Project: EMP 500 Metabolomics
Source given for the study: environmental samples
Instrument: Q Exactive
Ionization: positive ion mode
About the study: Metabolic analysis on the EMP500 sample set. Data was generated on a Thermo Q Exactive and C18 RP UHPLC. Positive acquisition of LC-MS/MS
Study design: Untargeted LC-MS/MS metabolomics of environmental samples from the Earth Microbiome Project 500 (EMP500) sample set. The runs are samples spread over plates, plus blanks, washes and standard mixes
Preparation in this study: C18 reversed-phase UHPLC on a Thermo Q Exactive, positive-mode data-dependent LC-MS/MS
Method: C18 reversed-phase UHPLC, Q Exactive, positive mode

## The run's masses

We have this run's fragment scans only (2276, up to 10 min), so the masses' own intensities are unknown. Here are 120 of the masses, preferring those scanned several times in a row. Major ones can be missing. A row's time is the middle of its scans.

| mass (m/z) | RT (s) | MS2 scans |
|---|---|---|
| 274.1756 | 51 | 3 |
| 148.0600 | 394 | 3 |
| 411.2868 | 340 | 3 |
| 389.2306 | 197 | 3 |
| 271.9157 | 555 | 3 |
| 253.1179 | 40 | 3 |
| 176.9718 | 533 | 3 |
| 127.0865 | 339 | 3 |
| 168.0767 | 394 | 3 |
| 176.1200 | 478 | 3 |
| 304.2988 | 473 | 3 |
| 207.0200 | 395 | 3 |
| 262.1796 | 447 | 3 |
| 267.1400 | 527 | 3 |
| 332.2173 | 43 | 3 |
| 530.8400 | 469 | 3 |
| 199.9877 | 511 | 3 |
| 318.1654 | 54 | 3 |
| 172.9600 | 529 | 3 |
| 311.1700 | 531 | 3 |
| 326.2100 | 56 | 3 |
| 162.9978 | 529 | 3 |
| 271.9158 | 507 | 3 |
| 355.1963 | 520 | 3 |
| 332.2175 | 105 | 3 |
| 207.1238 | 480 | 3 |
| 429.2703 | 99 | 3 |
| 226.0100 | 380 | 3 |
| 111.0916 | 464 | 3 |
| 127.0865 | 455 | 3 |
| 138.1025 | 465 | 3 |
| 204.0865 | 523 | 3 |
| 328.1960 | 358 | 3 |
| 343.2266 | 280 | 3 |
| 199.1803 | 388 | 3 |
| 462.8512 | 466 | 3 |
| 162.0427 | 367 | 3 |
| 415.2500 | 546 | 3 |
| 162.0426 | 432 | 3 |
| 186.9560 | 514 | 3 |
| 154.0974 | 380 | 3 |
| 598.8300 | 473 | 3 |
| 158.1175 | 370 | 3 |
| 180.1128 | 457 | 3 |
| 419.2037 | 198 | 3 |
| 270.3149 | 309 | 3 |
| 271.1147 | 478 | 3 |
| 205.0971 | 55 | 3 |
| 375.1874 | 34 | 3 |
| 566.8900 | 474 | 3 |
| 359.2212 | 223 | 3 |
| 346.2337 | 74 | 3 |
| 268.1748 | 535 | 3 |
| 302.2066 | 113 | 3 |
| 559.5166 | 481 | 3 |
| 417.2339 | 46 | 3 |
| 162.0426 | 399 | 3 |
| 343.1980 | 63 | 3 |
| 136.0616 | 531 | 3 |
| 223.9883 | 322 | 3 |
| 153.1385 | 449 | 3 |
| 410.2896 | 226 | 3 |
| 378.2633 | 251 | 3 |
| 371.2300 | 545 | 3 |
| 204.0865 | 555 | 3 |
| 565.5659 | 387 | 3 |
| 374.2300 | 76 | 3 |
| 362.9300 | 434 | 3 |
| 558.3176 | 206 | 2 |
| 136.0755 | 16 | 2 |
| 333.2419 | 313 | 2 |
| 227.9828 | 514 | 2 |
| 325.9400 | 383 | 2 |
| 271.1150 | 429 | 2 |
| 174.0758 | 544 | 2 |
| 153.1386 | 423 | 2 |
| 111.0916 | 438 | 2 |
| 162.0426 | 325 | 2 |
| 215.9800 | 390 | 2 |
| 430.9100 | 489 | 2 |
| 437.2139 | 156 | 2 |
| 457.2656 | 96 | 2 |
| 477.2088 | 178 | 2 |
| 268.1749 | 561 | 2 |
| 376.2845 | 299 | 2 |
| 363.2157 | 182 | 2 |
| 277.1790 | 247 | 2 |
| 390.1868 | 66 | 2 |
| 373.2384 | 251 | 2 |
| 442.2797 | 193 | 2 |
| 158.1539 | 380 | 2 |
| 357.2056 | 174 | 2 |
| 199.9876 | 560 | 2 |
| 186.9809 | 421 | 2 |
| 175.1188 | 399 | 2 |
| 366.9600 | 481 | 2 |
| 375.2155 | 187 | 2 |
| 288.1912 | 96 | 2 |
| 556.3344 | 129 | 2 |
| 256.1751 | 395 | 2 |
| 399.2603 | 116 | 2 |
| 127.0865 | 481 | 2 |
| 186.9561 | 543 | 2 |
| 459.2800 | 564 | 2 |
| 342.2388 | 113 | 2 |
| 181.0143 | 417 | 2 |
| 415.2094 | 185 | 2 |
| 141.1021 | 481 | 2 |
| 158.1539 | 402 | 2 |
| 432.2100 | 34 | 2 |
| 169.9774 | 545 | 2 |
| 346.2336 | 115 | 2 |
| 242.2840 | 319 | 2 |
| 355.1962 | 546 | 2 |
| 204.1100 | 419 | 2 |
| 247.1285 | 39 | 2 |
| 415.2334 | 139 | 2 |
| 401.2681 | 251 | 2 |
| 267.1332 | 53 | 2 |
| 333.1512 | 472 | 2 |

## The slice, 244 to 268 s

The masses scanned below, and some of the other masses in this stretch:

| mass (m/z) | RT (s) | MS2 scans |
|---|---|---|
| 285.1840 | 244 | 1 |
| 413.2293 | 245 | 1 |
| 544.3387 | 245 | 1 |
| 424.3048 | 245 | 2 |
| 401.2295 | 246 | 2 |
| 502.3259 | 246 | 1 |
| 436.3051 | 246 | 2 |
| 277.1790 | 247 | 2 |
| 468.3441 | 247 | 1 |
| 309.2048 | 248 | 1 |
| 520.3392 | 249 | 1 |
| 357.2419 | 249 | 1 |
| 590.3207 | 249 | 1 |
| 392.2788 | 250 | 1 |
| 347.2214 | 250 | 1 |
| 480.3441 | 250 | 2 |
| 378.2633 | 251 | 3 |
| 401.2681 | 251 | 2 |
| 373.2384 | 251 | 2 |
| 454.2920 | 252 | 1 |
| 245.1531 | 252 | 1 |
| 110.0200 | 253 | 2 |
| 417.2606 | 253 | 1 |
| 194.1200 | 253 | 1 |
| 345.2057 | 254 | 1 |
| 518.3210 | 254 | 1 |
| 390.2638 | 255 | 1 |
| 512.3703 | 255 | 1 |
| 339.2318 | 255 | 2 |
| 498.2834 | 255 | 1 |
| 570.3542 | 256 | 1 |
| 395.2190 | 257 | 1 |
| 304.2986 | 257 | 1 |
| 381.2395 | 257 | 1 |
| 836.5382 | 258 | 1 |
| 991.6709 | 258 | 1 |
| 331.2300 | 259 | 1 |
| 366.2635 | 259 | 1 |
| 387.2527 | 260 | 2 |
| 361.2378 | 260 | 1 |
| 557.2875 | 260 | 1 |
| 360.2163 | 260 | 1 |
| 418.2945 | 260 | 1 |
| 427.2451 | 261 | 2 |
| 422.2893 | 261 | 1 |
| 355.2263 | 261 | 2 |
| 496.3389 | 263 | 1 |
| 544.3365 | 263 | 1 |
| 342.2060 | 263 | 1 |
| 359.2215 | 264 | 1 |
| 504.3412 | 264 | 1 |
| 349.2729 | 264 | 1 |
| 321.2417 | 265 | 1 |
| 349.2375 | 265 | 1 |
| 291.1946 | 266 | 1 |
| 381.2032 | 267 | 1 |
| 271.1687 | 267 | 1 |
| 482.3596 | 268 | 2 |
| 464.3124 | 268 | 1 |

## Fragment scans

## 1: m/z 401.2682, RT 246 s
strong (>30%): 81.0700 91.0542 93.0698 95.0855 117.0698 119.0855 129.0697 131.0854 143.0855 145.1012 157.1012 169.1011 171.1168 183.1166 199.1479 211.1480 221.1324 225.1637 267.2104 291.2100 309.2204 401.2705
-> A weak lead: MG 22:6;O, C25H38O5, [M+H-H2O]+. (p = 0.63).
Annotated peaks:
  401.2705 = C25H37O4+ precursor
  309.2204 = C22H29O+
  291.2100 = C22H27+
  267.2104 = C20H27+
  225.1637 = C17H21+
  211.1480 = C16H19+
  199.1479 = C15H19+
  183.1166 = C14H15+
  171.1168 = C13H15+
  169.1011 = C13H13+
  157.1012 = C12H13+
  145.1012 = C11H13+
  143.0855 = C11H11+
  131.0854 = C10H11+
  129.0697 = C10H9+
  119.0855 = C9H11+
  117.0698 = C9H9+
  95.0855 = C7H11+
  93.0698 = C7H9+
  91.0542 = C7H7+
  81.0700 = C6H9+

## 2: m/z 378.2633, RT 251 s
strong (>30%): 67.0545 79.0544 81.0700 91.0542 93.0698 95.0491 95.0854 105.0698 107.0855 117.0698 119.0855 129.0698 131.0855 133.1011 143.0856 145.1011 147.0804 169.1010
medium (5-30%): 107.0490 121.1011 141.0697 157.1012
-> The ion is C22H36NO4+. (p = 1.00).
Annotated peaks:
  169.1010 = C13H13+
  157.1012 = C12H13+
  147.0804 = C10H11O+
  145.1011 = C11H13+
  143.0856 = C11H11+
  141.0697 = C11H9+
  133.1011 = C10H13+
  131.0855 = C10H11+
  129.0698 = C10H9+
  121.1011 = C9H13+
  119.0855 = C9H11+
  117.0698 = C9H9+
  107.0855 = C8H11+
  107.0490 = C7H7O+
  105.0698 = C8H9+
  95.0854 = C7H11+
  95.0491 = C6H7O+
  93.0698 = C7H9+
  91.0542 = C7H7+
  81.0700 = C6H9+
  79.0544 = C6H7+
  67.0545 = C5H7+

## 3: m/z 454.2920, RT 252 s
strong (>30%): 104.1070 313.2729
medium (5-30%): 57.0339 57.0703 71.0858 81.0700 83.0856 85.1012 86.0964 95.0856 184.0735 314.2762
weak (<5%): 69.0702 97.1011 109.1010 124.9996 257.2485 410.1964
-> The ion is C21H45NO7P+. (p = 1.00). Class: Glycerophospholipids.
Annotated peaks:
  313.2729 = C19H37O3+
  184.0735 = C5H15NO4P+
  109.1010 = C8H13+
  104.1070 = C5H14NO+
  95.0856 = C7H11+
  86.0964 = C5H12N+
  85.1012 = C6H13+
  83.0856 = C6H11+
  81.0700 = C6H9+
  71.0858 = C5H11+
  57.0703 = C4H9+
  57.0339 = C3H5O+

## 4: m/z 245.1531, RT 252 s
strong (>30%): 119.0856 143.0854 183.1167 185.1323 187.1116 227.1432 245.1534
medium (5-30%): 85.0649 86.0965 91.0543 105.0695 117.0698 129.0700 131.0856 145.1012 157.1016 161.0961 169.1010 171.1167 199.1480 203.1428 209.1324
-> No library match. Formula: undetermined. Mass differences fit H2O to 227.1432, 2 H2O to 209.1324, C2H2O to 203.1428, C2H4O2 to 185.1323. Fragments with one fitting formula: 171.1167 C13H15+, 169.1010 C13H13+, 157.1016 C12H13+, 145.1012 C11H13+, 143.0854 C11H11+, 131.0856 C10H11+, 129.0700 C10H9+, 119.0856 C9H11+, 117.0698 C9H9+, 105.0695 C8H9+, 91.0543 C7H7+, 86.0965 C5H12N+, 85.0649 C5H9O+.

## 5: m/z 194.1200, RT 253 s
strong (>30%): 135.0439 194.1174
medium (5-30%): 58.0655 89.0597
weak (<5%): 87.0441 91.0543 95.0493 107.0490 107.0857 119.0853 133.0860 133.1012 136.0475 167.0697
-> Ion C11H16NO2+, likely [M+H]+ of C11H15NO2; structure open. (p = 0.81).
Possible structures for C11H15NO2 [M+H]+ (probability):
  0.20 Butyl 4-aminobenzoate, CCCCOC(=O)c1ccc(N)cc1
  0.04 pentyl pyridine-4-carboxylate, CCCCCOC(=O)c1ccncc1
  0.76 other
Annotated peaks:
  194.1174 = C11H16NO2+ precursor
  135.0439 = C8H7O2+
  107.0857 = C8H11+
  107.0490 = C7H7O+
  95.0493 = C6H7O+
  58.0655 = C3H8N+

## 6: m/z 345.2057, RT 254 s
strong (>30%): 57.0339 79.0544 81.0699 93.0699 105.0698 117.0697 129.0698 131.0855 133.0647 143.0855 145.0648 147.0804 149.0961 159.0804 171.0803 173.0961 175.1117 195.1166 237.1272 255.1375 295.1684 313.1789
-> Ion formula probably C21H29O4+. (p = 0.71).
Annotated peaks:
  313.1789 = C20H25O3+
  295.1684 = C20H23O2+
  255.1375 = C17H19O2+
  195.1166 = C15H15+
  175.1117 = C12H15O+
  173.0961 = C12H13O+
  171.0803 = C12H11O+
  159.0804 = C11H11O+
  149.0961 = C10H13O+
  147.0804 = C10H11O+
  145.0648 = C10H9O+
  143.0855 = C11H11+
  133.0647 = C9H9O+
  131.0855 = C10H11+
  129.0698 = C10H9+
  117.0697 = C9H9+
  105.0698 = C8H9+
  93.0699 = C7H9+
  81.0699 = C6H9+
  79.0544 = C6H7+
  57.0339 = C3H5O+

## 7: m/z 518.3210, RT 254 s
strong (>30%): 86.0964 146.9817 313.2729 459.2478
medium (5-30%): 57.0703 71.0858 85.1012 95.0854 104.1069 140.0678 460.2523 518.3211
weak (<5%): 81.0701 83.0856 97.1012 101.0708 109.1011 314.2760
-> Lipid LPC 16:0 (C24H50NO7P, [M+Na]+), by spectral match.
Annotated peaks:
  518.3211 = C24H50NNaO7P+ precursor
  459.2478 = C21H41NaO7P+
  313.2729 = C19H37O3+
  146.9817 = C2H5NaO4P+
  109.1011 = C8H13+
  104.1069 = C5H14NO+
  97.1012 = C7H13+
  95.0854 = C7H11+
  86.0964 = C5H12N+
  85.1012 = C6H13+
  83.0856 = C6H11+
  81.0701 = C6H9+
  71.0858 = C5H11+
  57.0703 = C4H9+

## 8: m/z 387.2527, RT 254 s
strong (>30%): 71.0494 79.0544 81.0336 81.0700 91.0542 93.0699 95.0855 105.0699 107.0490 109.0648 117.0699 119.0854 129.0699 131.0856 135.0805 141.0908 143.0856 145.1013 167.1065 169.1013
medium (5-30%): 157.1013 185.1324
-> The ion is C24H35O4+. (p = 1.00).
Annotated peaks:
  185.1324 = C14H17+
  169.1013 = C13H13+
  167.1065 = C10H15O2+
  157.1013 = C12H13+
  145.1013 = C11H13+
  143.0856 = C11H11+
  141.0908 = C8H13O2+
  135.0805 = C9H11O+
  131.0856 = C10H11+
  129.0699 = C10H9+
  119.0854 = C9H11+
  117.0699 = C9H9+
  109.0648 = C7H9O+
  107.0490 = C7H7O+
  105.0699 = C8H9+
  95.0855 = C7H11+
  93.0699 = C7H9+
  91.0542 = C7H7+
  81.0700 = C6H9+
  81.0336 = C5H5O+
  79.0544 = C6H7+
  71.0494 = C4H7O+

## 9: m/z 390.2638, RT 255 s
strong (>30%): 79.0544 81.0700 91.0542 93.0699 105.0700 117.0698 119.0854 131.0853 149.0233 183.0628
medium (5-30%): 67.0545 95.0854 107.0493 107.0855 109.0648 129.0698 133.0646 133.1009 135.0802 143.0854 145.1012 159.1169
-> Ion C23H36NO4+, likely [M+NH4]+ of C23H32O4; structure open. (p = 0.72).
Annotated peaks:
  159.1169 = C12H15+
  149.0233 = C8H5O3+
  145.1012 = C11H13+
  143.0854 = C11H11+
  135.0802 = C9H11O+
  133.1009 = C10H13+
  133.0646 = C9H9O+
  131.0853 = C10H11+
  129.0698 = C10H9+
  119.0854 = C9H11+
  117.0698 = C9H9+
  109.0648 = C7H9O+
  107.0855 = C8H11+
  107.0493 = C7H7O+
  105.0700 = C8H9+
  95.0854 = C7H11+
  93.0699 = C7H9+
  91.0542 = C7H7+
  81.0700 = C6H9+
  79.0544 = C6H7+
  67.0545 = C5H7+

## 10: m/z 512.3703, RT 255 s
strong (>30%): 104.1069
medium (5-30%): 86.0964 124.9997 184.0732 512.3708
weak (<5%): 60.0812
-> The ion is C25H55NO7P+. (p = 0.99). Class: Glycerophospholipids.
Annotated peaks:
  512.3708 = C25H55NO7P+ precursor
  184.0732 = C5H15NO4P+
  124.9997 = C2H6O4P+
  104.1069 = C5H14NO+
  86.0964 = C5H12N+

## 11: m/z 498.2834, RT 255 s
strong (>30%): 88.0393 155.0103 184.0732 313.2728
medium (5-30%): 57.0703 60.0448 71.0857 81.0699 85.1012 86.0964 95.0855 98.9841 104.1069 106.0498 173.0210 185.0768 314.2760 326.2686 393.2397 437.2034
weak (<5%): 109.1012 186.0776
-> A weak lead: LPS 16:0, C22H44NO9P, [M+H]+. (p = 0.55).
Annotated peaks:
  393.2397 = C19H38O6P+
  326.2686 = C19H36NO3+
  313.2728 = C19H37O3+
  184.0732 = C5H15NO4P+
  173.0210 = C3H10O6P+
  155.0103 = C3H8O5P+
  109.1012 = C8H13+
  106.0498 = C3H8NO3+
  104.1069 = C5H14NO+
  98.9841 = H4O4P+
  95.0855 = C7H11+
  88.0393 = C3H6NO2+
  86.0964 = C5H12N+
  85.1012 = C6H13+
  81.0699 = C6H9+
  71.0857 = C5H11+
  60.0448 = C2H6NO+
  57.0703 = C4H9+

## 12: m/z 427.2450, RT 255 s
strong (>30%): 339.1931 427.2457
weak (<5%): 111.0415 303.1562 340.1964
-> Ion C24H36NaO5+, likely [M+Na]+ of C24H36O5; structure open. (p = 0.98).
Annotated peaks:
  427.2457 = C24H36NaO5+ precursor
  339.1931 = C20H28NaO3+
  303.1562 = C16H24NaO4+
  111.0415 = C4H8NaO2+

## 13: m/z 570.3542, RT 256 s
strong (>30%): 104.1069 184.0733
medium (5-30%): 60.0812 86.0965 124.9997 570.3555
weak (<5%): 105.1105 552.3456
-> Lipid: LPC 22:5 (C30H52NO7P, [M+H]+). The chain is known only by its carbons and double bonds.
Annotated peaks:
  570.3555 = C30H53NO7P+ precursor
  184.0733 = C5H15NO4P+
  124.9997 = C2H6O4P+
  104.1069 = C5H14NO+
  86.0965 = C5H12N+
  60.0812 = C3H10N+

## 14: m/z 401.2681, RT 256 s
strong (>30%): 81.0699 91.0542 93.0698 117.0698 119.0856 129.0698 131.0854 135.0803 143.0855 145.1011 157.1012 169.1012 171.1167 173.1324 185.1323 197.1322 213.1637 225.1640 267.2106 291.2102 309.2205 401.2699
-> The ion is C25H37O4+. (p = 1.00).
Annotated peaks:
  401.2699 = C25H37O4+ precursor
  309.2205 = C22H29O+
  291.2102 = C22H27+
  267.2106 = C20H27+
  225.1640 = C17H21+
  213.1637 = C16H21+
  197.1322 = C15H17+
  185.1323 = C14H17+
  173.1324 = C13H17+
  171.1167 = C13H15+
  169.1012 = C13H13+
  157.1012 = C12H13+
  145.1011 = C11H13+
  143.0855 = C11H11+
  135.0803 = C9H11O+
  131.0854 = C10H11+
  129.0698 = C10H9+
  119.0856 = C9H11+
  117.0698 = C9H9+
  93.0698 = C7H9+
  91.0542 = C7H7+
  81.0699 = C6H9+

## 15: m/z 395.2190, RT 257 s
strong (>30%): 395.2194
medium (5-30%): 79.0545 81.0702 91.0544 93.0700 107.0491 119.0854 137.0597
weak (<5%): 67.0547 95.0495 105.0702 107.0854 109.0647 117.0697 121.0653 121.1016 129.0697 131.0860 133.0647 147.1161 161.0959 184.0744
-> Elutes with scan 9, and together they fit one molecule, C23H32O4, as [M+NH4]+ there and [M+Na]+ here. The ion is then C23H32NaO4+.
Annotated peaks:
  395.2194 = C23H32NaO4+ precursor
  161.0959 = C11H13O+
  147.1161 = C11H15+
  137.0597 = C8H9O2+
  133.0647 = C9H9O+
  131.0860 = C10H11+
  129.0697 = C10H9+
  121.1016 = C9H13+
  121.0653 = C8H9O+
  119.0854 = C9H11+
  117.0697 = C9H9+
  109.0647 = C7H9O+
  107.0854 = C8H11+
  107.0491 = C7H7O+
  105.0702 = C8H9+
  95.0495 = C6H7O+
  93.0700 = C7H9+
  91.0544 = C7H7+
  81.0702 = C6H9+
  79.0545 = C6H7+
  67.0547 = C5H7+

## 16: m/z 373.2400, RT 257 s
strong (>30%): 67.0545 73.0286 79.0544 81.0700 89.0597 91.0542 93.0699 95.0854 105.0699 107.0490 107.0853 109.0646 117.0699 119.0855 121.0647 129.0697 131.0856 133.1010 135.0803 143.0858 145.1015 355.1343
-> Comes out with scan 9, and together they fit one molecule, C23H32O4, as [M+NH4]+ there and [M+H]+ here. From this scan alone: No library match. Ranked ion formulas (unconfirmed): C20H37O4S+, score 0.47. Fragments with one fitting formula: 145.1015 C11H13+, 143.0858 C11H11+, 135.0803 C9H11O+, 133.1010 C10H13+, 131.0856 C10H11+, 129.0697 C10H9+, 121.0647 C8H9O+, 119.0855 C9H11+, 117.0699 C9H9+, 109.0646 C7H9O+, 107.0853 C8H11+, 107.0490 C7H7O+, 105.0699 C8H9+, 95.0854 C7H11+, 93.0699 C7H9+, 91.0542 C7H7+, 89.0597 C4H9O2+, 81.0700 C6H9+, 79.0544 C6H7+, 73.0286 C3H5O2+, 67.0545 C5H7+.

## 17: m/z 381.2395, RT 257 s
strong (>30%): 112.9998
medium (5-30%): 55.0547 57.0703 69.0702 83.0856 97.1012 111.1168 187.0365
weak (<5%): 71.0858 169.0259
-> Ion formula probably C23H34NaO3+. This ion alone may not settle the call. (p = 0.87).
Annotated peaks:
  187.0365 = C9H8NaO3+
  169.0259 = C9H6NaO2+
  111.1168 = C8H15+
  97.1012 = C7H13+
  83.0856 = C6H11+
  69.0702 = C5H9+
  57.0703 = C4H9+
  55.0547 = C4H7+

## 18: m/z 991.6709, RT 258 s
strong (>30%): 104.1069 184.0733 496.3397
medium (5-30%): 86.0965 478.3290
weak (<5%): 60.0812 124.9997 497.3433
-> Comes out with scan 7, and together they fit one molecule, C24H50NO7P, as [M+Na]+ there and [2M+H]+ here. The ion is then C48H101N2O14P2+.
Annotated peaks:
  496.3397 = C24H51NO7P+
  478.3290 = C24H49NO6P+
  184.0733 = C5H15NO4P+
  104.1069 = C5H14NO+
  86.0965 = C5H12N+
  60.0812 = C3H10N+

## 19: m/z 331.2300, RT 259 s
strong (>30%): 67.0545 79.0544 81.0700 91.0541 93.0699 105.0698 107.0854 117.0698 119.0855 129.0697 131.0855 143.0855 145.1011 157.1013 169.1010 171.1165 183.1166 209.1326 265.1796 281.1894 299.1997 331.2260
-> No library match. Formula: undetermined. Fragments with one fitting formula: 131.0855 C10H11+, 129.0697 C10H9+, 119.0855 C9H11+, 117.0698 C9H9+, 107.0854 C8H11+, 105.0698 C8H9+, 93.0699 C7H9+, 91.0541 C7H7+, 81.0700 C6H9+, 79.0544 C6H7+, 67.0545 C5H7+.

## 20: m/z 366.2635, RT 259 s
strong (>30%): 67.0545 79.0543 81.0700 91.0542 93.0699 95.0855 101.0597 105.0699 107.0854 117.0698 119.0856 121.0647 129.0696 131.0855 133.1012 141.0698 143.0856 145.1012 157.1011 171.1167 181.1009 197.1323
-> Ion C21H36NO4+, likely [M+NH4]+ of C21H32O4; structure open. (p = 0.98).
Annotated peaks:
  197.1323 = C15H17+
  181.1009 = C14H13+
  171.1167 = C13H15+
  157.1011 = C12H13+
  145.1012 = C11H13+
  143.0856 = C11H11+
  141.0698 = C11H9+
  133.1012 = C10H13+
  131.0855 = C10H11+
  129.0696 = C10H9+
  121.0647 = C8H9O+
  119.0856 = C9H11+
  117.0698 = C9H9+
  107.0854 = C8H11+
  105.0699 = C8H9+
  101.0597 = C5H9O2+
  95.0855 = C7H11+
  93.0699 = C7H9+
  91.0542 = C7H7+
  81.0700 = C6H9+
  79.0543 = C6H7+
  67.0545 = C5H7+

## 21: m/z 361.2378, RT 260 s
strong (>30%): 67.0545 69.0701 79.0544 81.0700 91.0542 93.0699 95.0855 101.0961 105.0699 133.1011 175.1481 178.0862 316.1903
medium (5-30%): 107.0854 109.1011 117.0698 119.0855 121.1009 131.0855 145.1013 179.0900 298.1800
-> Ion formula probably C22H33O4+. (p = 0.53).
Annotated peaks:
  175.1481 = C13H19+
  145.1013 = C11H13+
  133.1011 = C10H13+
  131.0855 = C10H11+
  121.1009 = C9H13+
  119.0855 = C9H11+
  117.0698 = C9H9+
  109.1011 = C8H13+
  107.0854 = C8H11+
  105.0699 = C8H9+
  101.0961 = C6H13O+
  95.0855 = C7H11+
  93.0699 = C7H9+
  91.0542 = C7H7+
  81.0700 = C6H9+
  79.0544 = C6H7+
  69.0701 = C5H9+
  67.0545 = C5H7+

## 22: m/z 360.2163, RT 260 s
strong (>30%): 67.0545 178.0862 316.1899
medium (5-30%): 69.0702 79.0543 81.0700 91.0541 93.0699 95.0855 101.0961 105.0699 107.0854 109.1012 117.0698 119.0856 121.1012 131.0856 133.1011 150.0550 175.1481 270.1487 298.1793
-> The ion is C21H30NO4+. (p = 0.98).
Annotated peaks:
  316.1899 = C19H26NO3+
  298.1793 = C19H24NO2+
  270.1487 = C17H20NO2+
  178.0862 = C10H12NO2+
  175.1481 = C13H19+
  150.0550 = C8H8NO2+
  133.1011 = C10H13+
  131.0856 = C10H11+
  121.1012 = C9H13+
  119.0856 = C9H11+
  117.0698 = C9H9+
  109.1012 = C8H13+
  107.0854 = C8H11+
  105.0699 = C8H9+
  101.0961 = C6H13O+
  95.0855 = C7H11+
  93.0699 = C7H9+
  91.0541 = C7H7+
  81.0700 = C6H9+
  79.0543 = C6H7+
  69.0702 = C5H9+
  67.0545 = C5H7+

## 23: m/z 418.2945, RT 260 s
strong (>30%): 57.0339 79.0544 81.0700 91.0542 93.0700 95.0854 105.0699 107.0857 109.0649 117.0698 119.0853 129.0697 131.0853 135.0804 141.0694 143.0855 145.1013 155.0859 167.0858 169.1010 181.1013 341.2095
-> The ion is C25H40NO4+. (p = 0.99).
Annotated peaks:
  341.2095 = C22H29O3+
  181.1013 = C14H13+
  169.1010 = C13H13+
  167.0858 = C13H11+
  155.0859 = C12H11+
  145.1013 = C11H13+
  143.0855 = C11H11+
  141.0694 = C11H9+
  135.0804 = C9H11O+
  131.0853 = C10H11+
  129.0697 = C10H9+
  119.0853 = C9H11+
  117.0698 = C9H9+
  109.0649 = C7H9O+
  107.0857 = C8H11+
  105.0699 = C8H9+
  95.0854 = C7H11+
  93.0700 = C7H9+
  91.0542 = C7H7+
  81.0700 = C6H9+
  79.0544 = C6H7+
  57.0339 = C3H5O+

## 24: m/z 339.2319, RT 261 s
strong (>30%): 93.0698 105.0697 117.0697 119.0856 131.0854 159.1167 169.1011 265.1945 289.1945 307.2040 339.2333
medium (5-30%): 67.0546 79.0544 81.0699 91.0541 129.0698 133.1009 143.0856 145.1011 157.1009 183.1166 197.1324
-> The ion is C23H31O2+. (p = 1.00).
Annotated peaks:
  339.2333 = C23H31O2+ precursor
  289.1945 = C22H25+
  265.1945 = C20H25+
  197.1324 = C15H17+
  183.1166 = C14H15+
  169.1011 = C13H13+
  159.1167 = C12H15+
  157.1009 = C12H13+
  145.1011 = C11H13+
  143.0856 = C11H11+
  133.1009 = C10H13+
  131.0854 = C10H11+
  129.0698 = C10H9+
  119.0856 = C9H11+
  117.0697 = C9H9+
  105.0697 = C8H9+
  93.0698 = C7H9+
  91.0541 = C7H7+
  81.0699 = C6H9+
  79.0544 = C6H7+
  67.0546 = C5H7+

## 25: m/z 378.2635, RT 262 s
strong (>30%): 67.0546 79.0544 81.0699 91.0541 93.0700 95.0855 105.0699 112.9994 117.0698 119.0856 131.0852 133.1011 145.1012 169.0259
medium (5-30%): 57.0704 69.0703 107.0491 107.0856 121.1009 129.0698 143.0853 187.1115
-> The ion is C22H36NO4+. (p = 1.00).
Annotated peaks:
  187.1115 = C13H15O+
  145.1012 = C11H13+
  143.0853 = C11H11+
  133.1011 = C10H13+
  131.0852 = C10H11+
  129.0698 = C10H9+
  121.1009 = C9H13+
  119.0856 = C9H11+
  117.0698 = C9H9+
  107.0856 = C8H11+
  107.0491 = C7H7O+
  105.0699 = C8H9+
  95.0855 = C7H11+
  93.0700 = C7H9+
  91.0541 = C7H7+
  81.0699 = C6H9+
  79.0544 = C6H7+
  69.0703 = C5H9+
  67.0546 = C5H7+
  57.0704 = C4H9+

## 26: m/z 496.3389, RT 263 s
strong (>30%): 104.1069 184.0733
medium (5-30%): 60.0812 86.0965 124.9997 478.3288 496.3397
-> Lipid: LPC 16:0 (C24H50NO7P, [M+H]+).
Annotated peaks:
  496.3397 = C24H51NO7P+ precursor
  478.3288 = C24H49NO6P+
  184.0733 = C5H15NO4P+
  124.9997 = C2H6O4P+
  104.1069 = C5H14NO+
  86.0965 = C5H12N+
  60.0812 = C3H10N+

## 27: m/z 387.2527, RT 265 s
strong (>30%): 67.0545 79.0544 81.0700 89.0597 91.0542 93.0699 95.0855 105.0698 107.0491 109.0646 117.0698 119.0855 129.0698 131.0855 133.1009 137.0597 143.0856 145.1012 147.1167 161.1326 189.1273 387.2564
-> The ion is C24H35O4+. A better scan would help confirm this. (p = 0.93).
Annotated peaks:
  387.2564 = C24H35O4+ precursor
  189.1273 = C13H17O+
  161.1326 = C12H17+
  147.1167 = C11H15+
  145.1012 = C11H13+
  143.0856 = C11H11+
  137.0597 = C8H9O2+
  133.1009 = C10H13+
  131.0855 = C10H11+
  129.0698 = C10H9+
  119.0855 = C9H11+
  117.0698 = C9H9+
  109.0646 = C7H9O+
  107.0491 = C7H7O+
  105.0698 = C8H9+
  95.0855 = C7H11+
  93.0699 = C7H9+
  91.0542 = C7H7+
  81.0700 = C6H9+
  79.0544 = C6H7+
  67.0545 = C5H7+

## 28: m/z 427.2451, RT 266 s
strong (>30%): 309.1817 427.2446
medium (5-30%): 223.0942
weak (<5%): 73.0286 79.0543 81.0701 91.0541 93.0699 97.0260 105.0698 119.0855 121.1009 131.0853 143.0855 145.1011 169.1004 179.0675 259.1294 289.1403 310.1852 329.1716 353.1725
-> Ion formula probably C24H36NaO5+. (p = 0.78).
Annotated peaks:
  427.2446 = C24H36NaO5+ precursor
  353.1725 = C20H26NaO4+
  329.1716 = C18H26NaO4+
  309.1817 = C19H26NaO2+
  289.1403 = C15H22NaO4+
  259.1294 = C14H20NaO3+
  223.0942 = C10H16NaO4+
  179.0675 = C8H12NaO3+
  169.1004 = C13H13+
  131.0853 = C10H11+
  119.0855 = C9H11+
  105.0698 = C8H9+
  97.0260 = C3H6NaO2+
  91.0541 = C7H7+
  81.0701 = C6H9+
  79.0543 = C6H7+

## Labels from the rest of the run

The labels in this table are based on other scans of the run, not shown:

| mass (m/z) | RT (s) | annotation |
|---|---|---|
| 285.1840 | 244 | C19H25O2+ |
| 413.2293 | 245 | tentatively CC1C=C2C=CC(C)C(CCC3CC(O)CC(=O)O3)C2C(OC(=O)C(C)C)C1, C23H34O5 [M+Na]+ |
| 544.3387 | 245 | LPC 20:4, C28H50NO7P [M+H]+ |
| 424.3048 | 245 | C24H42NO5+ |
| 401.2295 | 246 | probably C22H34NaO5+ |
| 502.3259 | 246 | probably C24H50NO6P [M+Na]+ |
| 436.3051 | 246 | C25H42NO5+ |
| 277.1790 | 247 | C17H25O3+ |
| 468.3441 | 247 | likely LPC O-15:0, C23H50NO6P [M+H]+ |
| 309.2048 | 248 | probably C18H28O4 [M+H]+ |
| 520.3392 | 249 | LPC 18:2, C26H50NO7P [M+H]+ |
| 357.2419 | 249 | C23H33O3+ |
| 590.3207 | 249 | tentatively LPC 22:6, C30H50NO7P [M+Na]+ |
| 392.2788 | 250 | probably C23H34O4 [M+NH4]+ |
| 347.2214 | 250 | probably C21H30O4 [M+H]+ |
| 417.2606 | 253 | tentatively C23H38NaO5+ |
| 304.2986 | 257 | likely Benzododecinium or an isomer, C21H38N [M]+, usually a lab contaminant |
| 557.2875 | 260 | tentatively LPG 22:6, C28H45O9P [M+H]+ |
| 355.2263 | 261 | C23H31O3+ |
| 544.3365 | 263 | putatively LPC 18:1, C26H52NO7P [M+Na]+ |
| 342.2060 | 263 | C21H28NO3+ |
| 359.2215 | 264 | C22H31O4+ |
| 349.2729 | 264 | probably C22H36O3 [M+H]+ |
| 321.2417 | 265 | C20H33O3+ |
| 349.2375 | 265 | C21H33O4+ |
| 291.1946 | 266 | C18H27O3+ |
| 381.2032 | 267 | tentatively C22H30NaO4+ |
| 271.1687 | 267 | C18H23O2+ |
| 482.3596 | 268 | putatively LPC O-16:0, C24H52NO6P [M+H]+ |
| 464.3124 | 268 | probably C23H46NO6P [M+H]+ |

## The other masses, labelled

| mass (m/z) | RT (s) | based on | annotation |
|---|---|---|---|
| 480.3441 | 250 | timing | probably [M+H]+ of the molecule that gives 502.3259 (C24H50NO6P) |
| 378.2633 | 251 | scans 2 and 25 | C22H36NO4+ |
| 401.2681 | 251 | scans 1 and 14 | tentatively MG 22:6;O, C25H38O5 [M+H-H2O]+ |
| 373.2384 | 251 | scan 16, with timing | probably [M+H]+ of the molecule that gives 390.2638 (C23H32O4) |
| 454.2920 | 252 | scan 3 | C21H45NO7P+ |
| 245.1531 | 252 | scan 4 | unknown |
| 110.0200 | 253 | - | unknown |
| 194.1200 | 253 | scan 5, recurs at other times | probably C11H15NO2 [M+H]+ (perhaps background, or a peak's tail) |
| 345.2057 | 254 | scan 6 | tentatively C21H29O4+ |
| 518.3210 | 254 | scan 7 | putatively LPC 16:0, C24H50NO7P [M+Na]+ |
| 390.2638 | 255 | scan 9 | probably C23H32O4 [M+NH4]+ |
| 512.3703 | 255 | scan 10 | C25H55NO7P+ |
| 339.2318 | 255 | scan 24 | C23H31O2+ |
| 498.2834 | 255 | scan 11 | tentatively LPS 16:0, C22H44NO9P [M+H]+ |
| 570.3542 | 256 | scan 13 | LPC 22:5, C30H52NO7P [M+H]+ |
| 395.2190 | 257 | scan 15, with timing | probably [M+Na]+ of the molecule that gives 390.2638 (C23H32O4) |
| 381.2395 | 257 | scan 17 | tentatively C23H34NaO3+ |
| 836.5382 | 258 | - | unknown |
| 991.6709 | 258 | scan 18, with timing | probably [2M+H]+ of the molecule that gives 496.3389 (LPC 16:0) |
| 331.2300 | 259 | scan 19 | unknown |
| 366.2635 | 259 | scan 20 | probably C21H32O4 [M+NH4]+ |
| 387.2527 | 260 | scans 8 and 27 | C24H35O4+ |
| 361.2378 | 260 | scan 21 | tentatively C22H33O4+ |
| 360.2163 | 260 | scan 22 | C21H30NO4+ |
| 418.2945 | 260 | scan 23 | C25H40NO4+ |
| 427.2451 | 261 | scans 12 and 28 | probably C24H36O5 [M+Na]+ |
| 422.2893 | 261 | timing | probably [M+NH4]+ of the molecule that gives 427.2451 (C24H36O5) |
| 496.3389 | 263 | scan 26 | LPC 16:0, C24H50NO7P [M+H]+ |
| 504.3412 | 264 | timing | probably [M+Na]+ of the molecule that gives 482.3596 (putatively LPC O-16:0) |

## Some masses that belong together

- At 246 s, 2 masses probably come from one molecule, C24H50NO6P: 502.3259 [M+Na]+ and 480.3441 [M+H]+.
- At 255 s, 3 masses probably come from one molecule, C23H32O4: 390.2638 [M+NH4]+, 373.2384 [M+H]+ and 395.2190 [M+Na]+.
- At 261 s, 2 masses probably come from one molecule, C24H36O5: 427.2451 [M+Na]+ and 422.2893 [M+NH4]+.
- At 263 s, 2 masses probably come from one molecule, LPC 16:0 (C24H50NO7P): 496.3389 [M+H]+ and 991.6709 [2M+H]+.
- At 268 s, 2 masses probably come from one molecule, putatively LPC O-16:0 (C24H52NO6P): 482.3596 [M+H]+ and 504.3412 [M+Na]+.